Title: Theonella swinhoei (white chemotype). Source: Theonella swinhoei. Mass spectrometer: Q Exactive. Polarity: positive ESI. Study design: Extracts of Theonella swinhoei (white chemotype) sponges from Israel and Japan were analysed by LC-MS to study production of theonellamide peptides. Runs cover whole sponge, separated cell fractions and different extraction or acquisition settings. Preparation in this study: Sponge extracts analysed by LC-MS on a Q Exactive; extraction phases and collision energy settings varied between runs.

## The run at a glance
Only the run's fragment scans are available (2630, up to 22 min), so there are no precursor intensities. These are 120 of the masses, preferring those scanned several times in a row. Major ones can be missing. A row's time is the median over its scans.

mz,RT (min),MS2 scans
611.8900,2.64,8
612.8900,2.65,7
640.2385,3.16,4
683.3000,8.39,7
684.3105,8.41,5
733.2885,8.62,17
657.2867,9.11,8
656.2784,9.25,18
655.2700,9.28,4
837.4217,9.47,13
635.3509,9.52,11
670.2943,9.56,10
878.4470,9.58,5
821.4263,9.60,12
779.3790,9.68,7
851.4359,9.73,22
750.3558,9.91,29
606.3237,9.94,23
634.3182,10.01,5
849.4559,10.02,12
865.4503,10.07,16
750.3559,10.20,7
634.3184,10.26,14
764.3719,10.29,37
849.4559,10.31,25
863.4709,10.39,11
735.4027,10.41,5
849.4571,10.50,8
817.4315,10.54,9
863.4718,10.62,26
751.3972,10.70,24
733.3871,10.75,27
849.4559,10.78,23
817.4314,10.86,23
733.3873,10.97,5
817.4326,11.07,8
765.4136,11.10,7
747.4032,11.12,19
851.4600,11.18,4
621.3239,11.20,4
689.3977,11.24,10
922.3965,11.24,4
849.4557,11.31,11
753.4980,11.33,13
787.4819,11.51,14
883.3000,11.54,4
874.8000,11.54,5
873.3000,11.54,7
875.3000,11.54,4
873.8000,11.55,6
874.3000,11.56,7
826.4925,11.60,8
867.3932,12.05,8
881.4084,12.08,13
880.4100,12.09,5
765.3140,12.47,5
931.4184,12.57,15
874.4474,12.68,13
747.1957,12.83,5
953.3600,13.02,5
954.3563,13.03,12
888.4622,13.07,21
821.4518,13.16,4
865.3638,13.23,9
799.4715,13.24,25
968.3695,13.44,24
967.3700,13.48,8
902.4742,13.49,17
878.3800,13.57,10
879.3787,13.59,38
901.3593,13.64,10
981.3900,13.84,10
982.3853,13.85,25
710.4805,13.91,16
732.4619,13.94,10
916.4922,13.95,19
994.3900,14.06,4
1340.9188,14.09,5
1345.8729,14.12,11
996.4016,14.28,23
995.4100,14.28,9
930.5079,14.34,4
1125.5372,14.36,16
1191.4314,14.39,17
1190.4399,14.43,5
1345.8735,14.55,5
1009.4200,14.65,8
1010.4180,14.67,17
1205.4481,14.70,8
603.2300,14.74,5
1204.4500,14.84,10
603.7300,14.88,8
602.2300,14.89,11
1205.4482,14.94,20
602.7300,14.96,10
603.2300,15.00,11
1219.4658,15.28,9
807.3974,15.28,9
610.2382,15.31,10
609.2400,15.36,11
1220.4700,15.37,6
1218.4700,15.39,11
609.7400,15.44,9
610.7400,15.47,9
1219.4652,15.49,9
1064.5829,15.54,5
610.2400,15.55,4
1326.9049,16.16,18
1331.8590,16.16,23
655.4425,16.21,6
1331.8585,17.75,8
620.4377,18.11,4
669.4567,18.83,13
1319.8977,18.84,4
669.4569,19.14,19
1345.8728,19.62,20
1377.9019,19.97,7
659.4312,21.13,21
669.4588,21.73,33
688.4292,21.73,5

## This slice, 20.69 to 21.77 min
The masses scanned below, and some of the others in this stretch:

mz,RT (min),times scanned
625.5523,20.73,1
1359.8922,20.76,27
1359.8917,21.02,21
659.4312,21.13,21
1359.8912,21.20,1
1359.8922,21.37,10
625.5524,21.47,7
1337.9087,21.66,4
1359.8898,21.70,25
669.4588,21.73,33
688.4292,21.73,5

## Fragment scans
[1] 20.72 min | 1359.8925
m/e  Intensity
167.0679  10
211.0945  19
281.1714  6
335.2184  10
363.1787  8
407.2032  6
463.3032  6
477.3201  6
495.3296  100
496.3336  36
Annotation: Best ion formula, uncertain: C74H128NaO20+.
Peak formulas, by exact mass:
- 167.0679: C7H12NaO3+
- 211.0945: C9H16NaO4+
- 363.1787: C18H28NaO6+
- 407.2032: C29H27O2+
- 477.3201: C26H46NaO6+

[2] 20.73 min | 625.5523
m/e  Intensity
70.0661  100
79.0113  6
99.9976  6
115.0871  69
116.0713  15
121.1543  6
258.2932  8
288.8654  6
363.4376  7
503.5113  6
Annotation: Likely formula C37H72N2O5 ([M+H]+, ion C37H73N2O5+). Likely class: Carboxylic acids and derivatives.
Chance of each structure for C37H72N2O5 [M+H]+:
- Ornithine-containing lipid, CC(C)CCCCCCCCCCCC(=O)OC(CCCCCCCCCCCC(C)C)CC(=O)NC(CCCN)C(=O)O (13%)
- 5-amino-2-(9-decanoyloxydocosanoylamino)pentanoic acid, CCCCCCCCCCCCCC(CCCCCCCC(=O)NC(CCCN)C(=O)O)OC(=O)CCCCCCCCC (3%)
- CCCCCCCCCCCCCCCC(=O)OC(CCCCCCCC)CCCCCCC(=O)NC(CCCN)C(=O)O (3%)
- something else (81%)
Peak formulas, by exact mass:
- 70.0661: C4H8N+
- 115.0871: C5H11N2O+
- 116.0713: C5H10NO2+

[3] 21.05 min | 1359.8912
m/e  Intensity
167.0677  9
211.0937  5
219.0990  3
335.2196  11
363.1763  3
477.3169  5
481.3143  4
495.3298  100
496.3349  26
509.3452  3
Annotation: Best ion formula, uncertain: C74H128NaO20+.
Peak formulas, by exact mass:
- 167.0677: C7H12NaO3+
- 335.2196: C18H32NaO4+
- 477.3169: C35H41O+

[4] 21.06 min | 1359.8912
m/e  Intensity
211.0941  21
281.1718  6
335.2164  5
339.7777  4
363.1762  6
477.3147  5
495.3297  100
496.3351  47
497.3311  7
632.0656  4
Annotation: Best ion formula, uncertain: C74H128NaO20+.
Peak formulas, by exact mass:
- 211.0941: C9H16NaO4+
- 363.1762: C27H23O+

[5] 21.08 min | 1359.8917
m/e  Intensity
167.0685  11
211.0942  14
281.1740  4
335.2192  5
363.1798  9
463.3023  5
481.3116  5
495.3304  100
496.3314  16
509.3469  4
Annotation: Best ion formula, uncertain: C74H128NaO20+.
Peak formulas, by exact mass:
- 167.0685: C7H12NaO3+
- 211.0942: C9H16NaO4+
- 335.2192: C18H32NaO4+
- 363.1798: C18H28NaO6+
- 463.3023: C34H39O+
- 495.3304: C26H48NaO7+

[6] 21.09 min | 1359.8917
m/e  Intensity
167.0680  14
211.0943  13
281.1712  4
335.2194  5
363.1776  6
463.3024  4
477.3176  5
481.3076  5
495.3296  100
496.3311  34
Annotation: Best ion formula, uncertain: C74H128NaO20+.
Peak formulas, by exact mass:
- 167.0680: C7H12NaO3+
- 211.0943: C9H16NaO4+
- 335.2194: C18H32NaO4+
- 477.3176: C35H41O+
- 481.3076: C32H42NaO2+

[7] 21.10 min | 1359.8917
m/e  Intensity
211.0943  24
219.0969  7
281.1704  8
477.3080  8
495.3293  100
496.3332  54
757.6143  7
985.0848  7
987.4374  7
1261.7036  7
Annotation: Likely formula C74H128O20 ([M+Na]+, ion C74H128NaO20+). This scan alone may not settle the call.
Chance of each structure for C74H128O20 [M+Na]+:
- Misakinolide A, COC1CC(C)OC(CCC(C)C(O)C(C)C2OC(=O)C(C)=CCC(O)CC3C=CCC(CC(OC)C(C)C(O)CC(O)C(C)C(C(C)C(O)C(C)CCC4CC(OC)CC(C)O4)OC(=O)C(C)=CCC(O)CC4C=CCC(CC(OC)C(C)C(O)CC(O)C2C)O4)O3)C1 (35%)
- something else (65%)
Peak formulas, by exact mass:
- 211.0943: C9H16NaO4+
- 477.3080: C24H45O9+
- 496.3332: C33H45NaO2+•

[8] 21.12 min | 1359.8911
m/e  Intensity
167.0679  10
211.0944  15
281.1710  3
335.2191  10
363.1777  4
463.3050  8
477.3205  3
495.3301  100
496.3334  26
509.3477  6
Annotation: Best ion formula, uncertain: C74H128NaO20+.
Peak formulas, by exact mass:
- 167.0679: C7H12NaO3+
- 211.0944: C9H16NaO4+
- 335.2191: C18H32NaO4+
- 363.1777: C18H28NaO6+
- 463.3050: C25H44NaO6+
- 495.3301: C26H48NaO7+

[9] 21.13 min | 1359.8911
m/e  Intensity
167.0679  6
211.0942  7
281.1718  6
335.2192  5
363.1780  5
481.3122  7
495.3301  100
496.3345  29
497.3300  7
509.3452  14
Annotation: Best ion formula, uncertain: C74H128NaO20+.
Peak formulas, by exact mass:
- 167.0679: C7H12NaO3+
- 211.0942: C9H16NaO4+
- 335.2192: C18H32NaO4+
- 363.1780: C18H28NaO6+
- 481.3122: C34H41O2+
- 495.3301: C26H48NaO7+
- 497.3300: C31H45O5+

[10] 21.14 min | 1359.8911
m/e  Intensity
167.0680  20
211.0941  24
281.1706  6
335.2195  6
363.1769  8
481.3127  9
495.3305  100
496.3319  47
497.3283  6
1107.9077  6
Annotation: Best ion formula, uncertain: C74H128NaO20+.
Peak formulas, by exact mass:
- 167.0680: C7H12NaO3+
- 211.0941: C9H16NaO4+
- 335.2195: C18H32NaO4+
- 363.1769: C27H23O+
- 481.3127: C34H41O2+
- 495.3305: C26H48NaO7+
- 497.3283: C31H45O5+

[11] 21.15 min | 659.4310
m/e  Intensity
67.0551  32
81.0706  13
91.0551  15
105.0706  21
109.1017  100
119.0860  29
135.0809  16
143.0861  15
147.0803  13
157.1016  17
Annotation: Fucoxanthin, C42H58O6, [M+H]+, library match (level 2). SMILES CC(=O)OC1CC(C)(C)C(=C=CC(C)=CC=CC(C)=CC=CC=C(C)C=CC=C(C)C(=O)CC23OC2(C)CC(O)CC3(C)C)C(C)(O)C1 Stereochemistry is not determined. Compound class: Lipids and lipid-like molecules / Prenol lipids.
Peak formulas, by exact mass:
- 67.0551: C5H7+
- 81.0706: C6H9+
- 91.0551: C7H7+
- 105.0706: C8H9+
- 109.1017: C8H13+
- 119.0860: C9H11+
- 135.0809: C9H11O+
- 143.0861: C11H11+
- 147.0803: C10H11O+
- 157.1016: C12H13+

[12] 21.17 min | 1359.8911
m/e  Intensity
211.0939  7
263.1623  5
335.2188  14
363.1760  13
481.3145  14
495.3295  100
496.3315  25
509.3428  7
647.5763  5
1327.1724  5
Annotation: Best ion formula, uncertain: C74H128NaO20+.
Peak formulas, by exact mass:
- 263.1623: C14H24NaO3+
- 363.1760: C27H23O+
- 481.3145: C25H46NaO7+

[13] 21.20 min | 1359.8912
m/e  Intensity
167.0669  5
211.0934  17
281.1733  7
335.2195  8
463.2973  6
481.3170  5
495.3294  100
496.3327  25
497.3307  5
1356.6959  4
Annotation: Best ion formula, uncertain: C74H128NaO20+.
Peak formulas, by exact mass:
- 281.1733: C14H26NaO4+
- 335.2195: C18H32NaO4+

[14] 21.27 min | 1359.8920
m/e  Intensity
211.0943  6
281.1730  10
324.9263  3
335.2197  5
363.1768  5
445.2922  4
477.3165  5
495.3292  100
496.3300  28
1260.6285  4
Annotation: Best ion formula, uncertain: C74H128NaO20+.
Peak formulas, by exact mass:
- 211.0943: C9H16NaO4+
- 281.1730: C14H26NaO4+
- 335.2197: C18H32NaO4+
- 363.1768: C27H23O+

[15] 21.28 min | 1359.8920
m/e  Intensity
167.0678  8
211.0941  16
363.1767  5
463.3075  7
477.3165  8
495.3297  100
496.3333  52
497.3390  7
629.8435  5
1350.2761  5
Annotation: Best ion formula, uncertain: C74H128NaO20+.
Peak formulas, by exact mass:
- 167.0678: C7H12NaO3+
- 211.0941: C9H16NaO4+
- 363.1767: C27H23O+
- 463.3075: C27H43O6+
- 496.3333: C33H45NaO2+•

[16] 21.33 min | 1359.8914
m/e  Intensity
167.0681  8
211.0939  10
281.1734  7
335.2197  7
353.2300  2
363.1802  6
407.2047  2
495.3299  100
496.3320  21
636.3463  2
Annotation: Best ion formula, uncertain: C74H128NaO20+.
Peak formulas, by exact mass:
- 167.0681: C7H12NaO3+
- 281.1734: C14H26NaO4+
- 335.2197: C18H32NaO4+

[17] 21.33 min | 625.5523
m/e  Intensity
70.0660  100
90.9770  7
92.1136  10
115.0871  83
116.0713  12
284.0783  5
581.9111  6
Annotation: Likely formula C37H72N2O5 ([M+H]+, ion C37H73N2O5+). Likely class: Carboxylic acids and derivatives.
Chance of each structure for C37H72N2O5 [M+H]+:
- Ornithine-containing lipid, CC(C)CCCCCCCCCCCC(=O)OC(CCCCCCCCCCCC(C)C)CC(=O)NC(CCCN)C(=O)O (13%)
- 5-amino-2-(9-decanoyloxydocosanoylamino)pentanoic acid, CCCCCCCCCCCCCC(CCCCCCCC(=O)NC(CCCN)C(=O)O)OC(=O)CCCCCCCCC (3%)
- CCCCCCCCCCCCCCCC(=O)OC(CCCCCCCC)CCCCCCC(=O)NC(CCCN)C(=O)O (3%)
- something else (81%)
Peak formulas, by exact mass:
- 70.0660: C4H8N+
- 115.0871: C5H11N2O+
- 116.0713: C5H10NO2+

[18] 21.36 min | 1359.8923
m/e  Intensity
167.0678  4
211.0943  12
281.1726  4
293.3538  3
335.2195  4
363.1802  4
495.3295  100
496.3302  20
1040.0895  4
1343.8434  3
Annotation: Best ion formula, uncertain: C74H128NaO20+.
Peak formulas, by exact mass:
- 167.0678: C7H12NaO3+
- 211.0943: C9H16NaO4+
- 335.2195: C18H32NaO4+

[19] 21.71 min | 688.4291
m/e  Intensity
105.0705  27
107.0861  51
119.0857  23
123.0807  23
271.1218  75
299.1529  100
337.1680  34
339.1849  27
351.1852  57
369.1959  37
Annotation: Ranked ion formulas (unconfirmed): C32H66NO12S+, score 0.64. Assuming C32H66NO12S+: peaks explained: 369.1959 C16H33O7S+, 351.1852 C16H31O6S+, 339.1849 C15H31O6S+, 337.1680 C15H29O6S+, 299.1529 C12H27O6S+, 271.1218 C10H23O6S+, 123.0807 C8H11O+, 119.0857 C9H11+, 107.0861 C8H11+, 105.0705 C8H9+. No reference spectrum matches.

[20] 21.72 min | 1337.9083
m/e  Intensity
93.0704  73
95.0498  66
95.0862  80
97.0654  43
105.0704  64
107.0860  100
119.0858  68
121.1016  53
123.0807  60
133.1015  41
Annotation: Best ion formula, uncertain: C74H129O20+.
Chance of each structure for C74H128O20 [M+H]+:
- Misakinolide A, COC1CC(C)OC(CCC(C)C(O)C(C)C2OC(=O)C(C)=CCC(O)CC3C=CCC(CC(OC)C(C)C(O)CC(O)C(C)C(C(C)C(O)C(C)CCC4CC(OC)CC(C)O4)OC(=O)C(C)=CCC(O)CC4C=CCC(CC(OC)C(C)C(O)CC(O)C2C)O4)O3)C1 (14%)
- something else (86%)
Peak formulas, by exact mass:
- 93.0704: C7H9+
- 95.0498: C6H7O+
- 95.0862: C7H11+
- 97.0654: C6H9O+
- 105.0704: C8H9+
- 107.0860: C8H11+
- 119.0858: C9H11+
- 121.1016: C9H13+
- 123.0807: C8H11O+
- 133.1015: C10H13+

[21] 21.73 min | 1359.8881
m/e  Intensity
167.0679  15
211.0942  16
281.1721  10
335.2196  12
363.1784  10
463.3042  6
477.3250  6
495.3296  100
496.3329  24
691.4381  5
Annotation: Best ion formula, uncertain: C74H128NaO20+.
Peak formulas, by exact mass:
- 167.0679: C7H12NaO3+
- 211.0942: C9H16NaO4+
- 335.2196: C18H32NaO4+
- 363.1784: C18H28NaO6+
- 463.3042: C25H44NaO6+
- 477.3250: C28H45O6+

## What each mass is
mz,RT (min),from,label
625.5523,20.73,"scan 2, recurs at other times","probably C37H72N2O5 [M+H]+ (perhaps background, or a peak's tail)"
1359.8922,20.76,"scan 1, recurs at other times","tentatively C74H128NaO20+ (perhaps background, or a peak's tail)"
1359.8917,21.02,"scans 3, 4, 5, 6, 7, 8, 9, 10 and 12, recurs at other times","probably C74H128O20 [M+Na]+ (perhaps background, or a peak's tail)"
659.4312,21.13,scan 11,"putatively Fucoxanthin, C42H58O6 [M+H]+"
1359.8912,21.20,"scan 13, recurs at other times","tentatively C74H128NaO20+ (perhaps background, or a peak's tail)"
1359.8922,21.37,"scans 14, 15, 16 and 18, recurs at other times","tentatively C74H128NaO20+ (perhaps background, or a peak's tail)"
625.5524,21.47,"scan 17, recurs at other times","probably C37H72N2O5 [M+H]+ (perhaps background, or a peak's tail)"
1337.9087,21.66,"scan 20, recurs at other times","tentatively C74H129O20+ (perhaps background, or a peak's tail)"
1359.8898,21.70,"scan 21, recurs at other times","tentatively C74H128NaO20+ (perhaps background, or a peak's tail)"
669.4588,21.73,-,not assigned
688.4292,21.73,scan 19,not assigned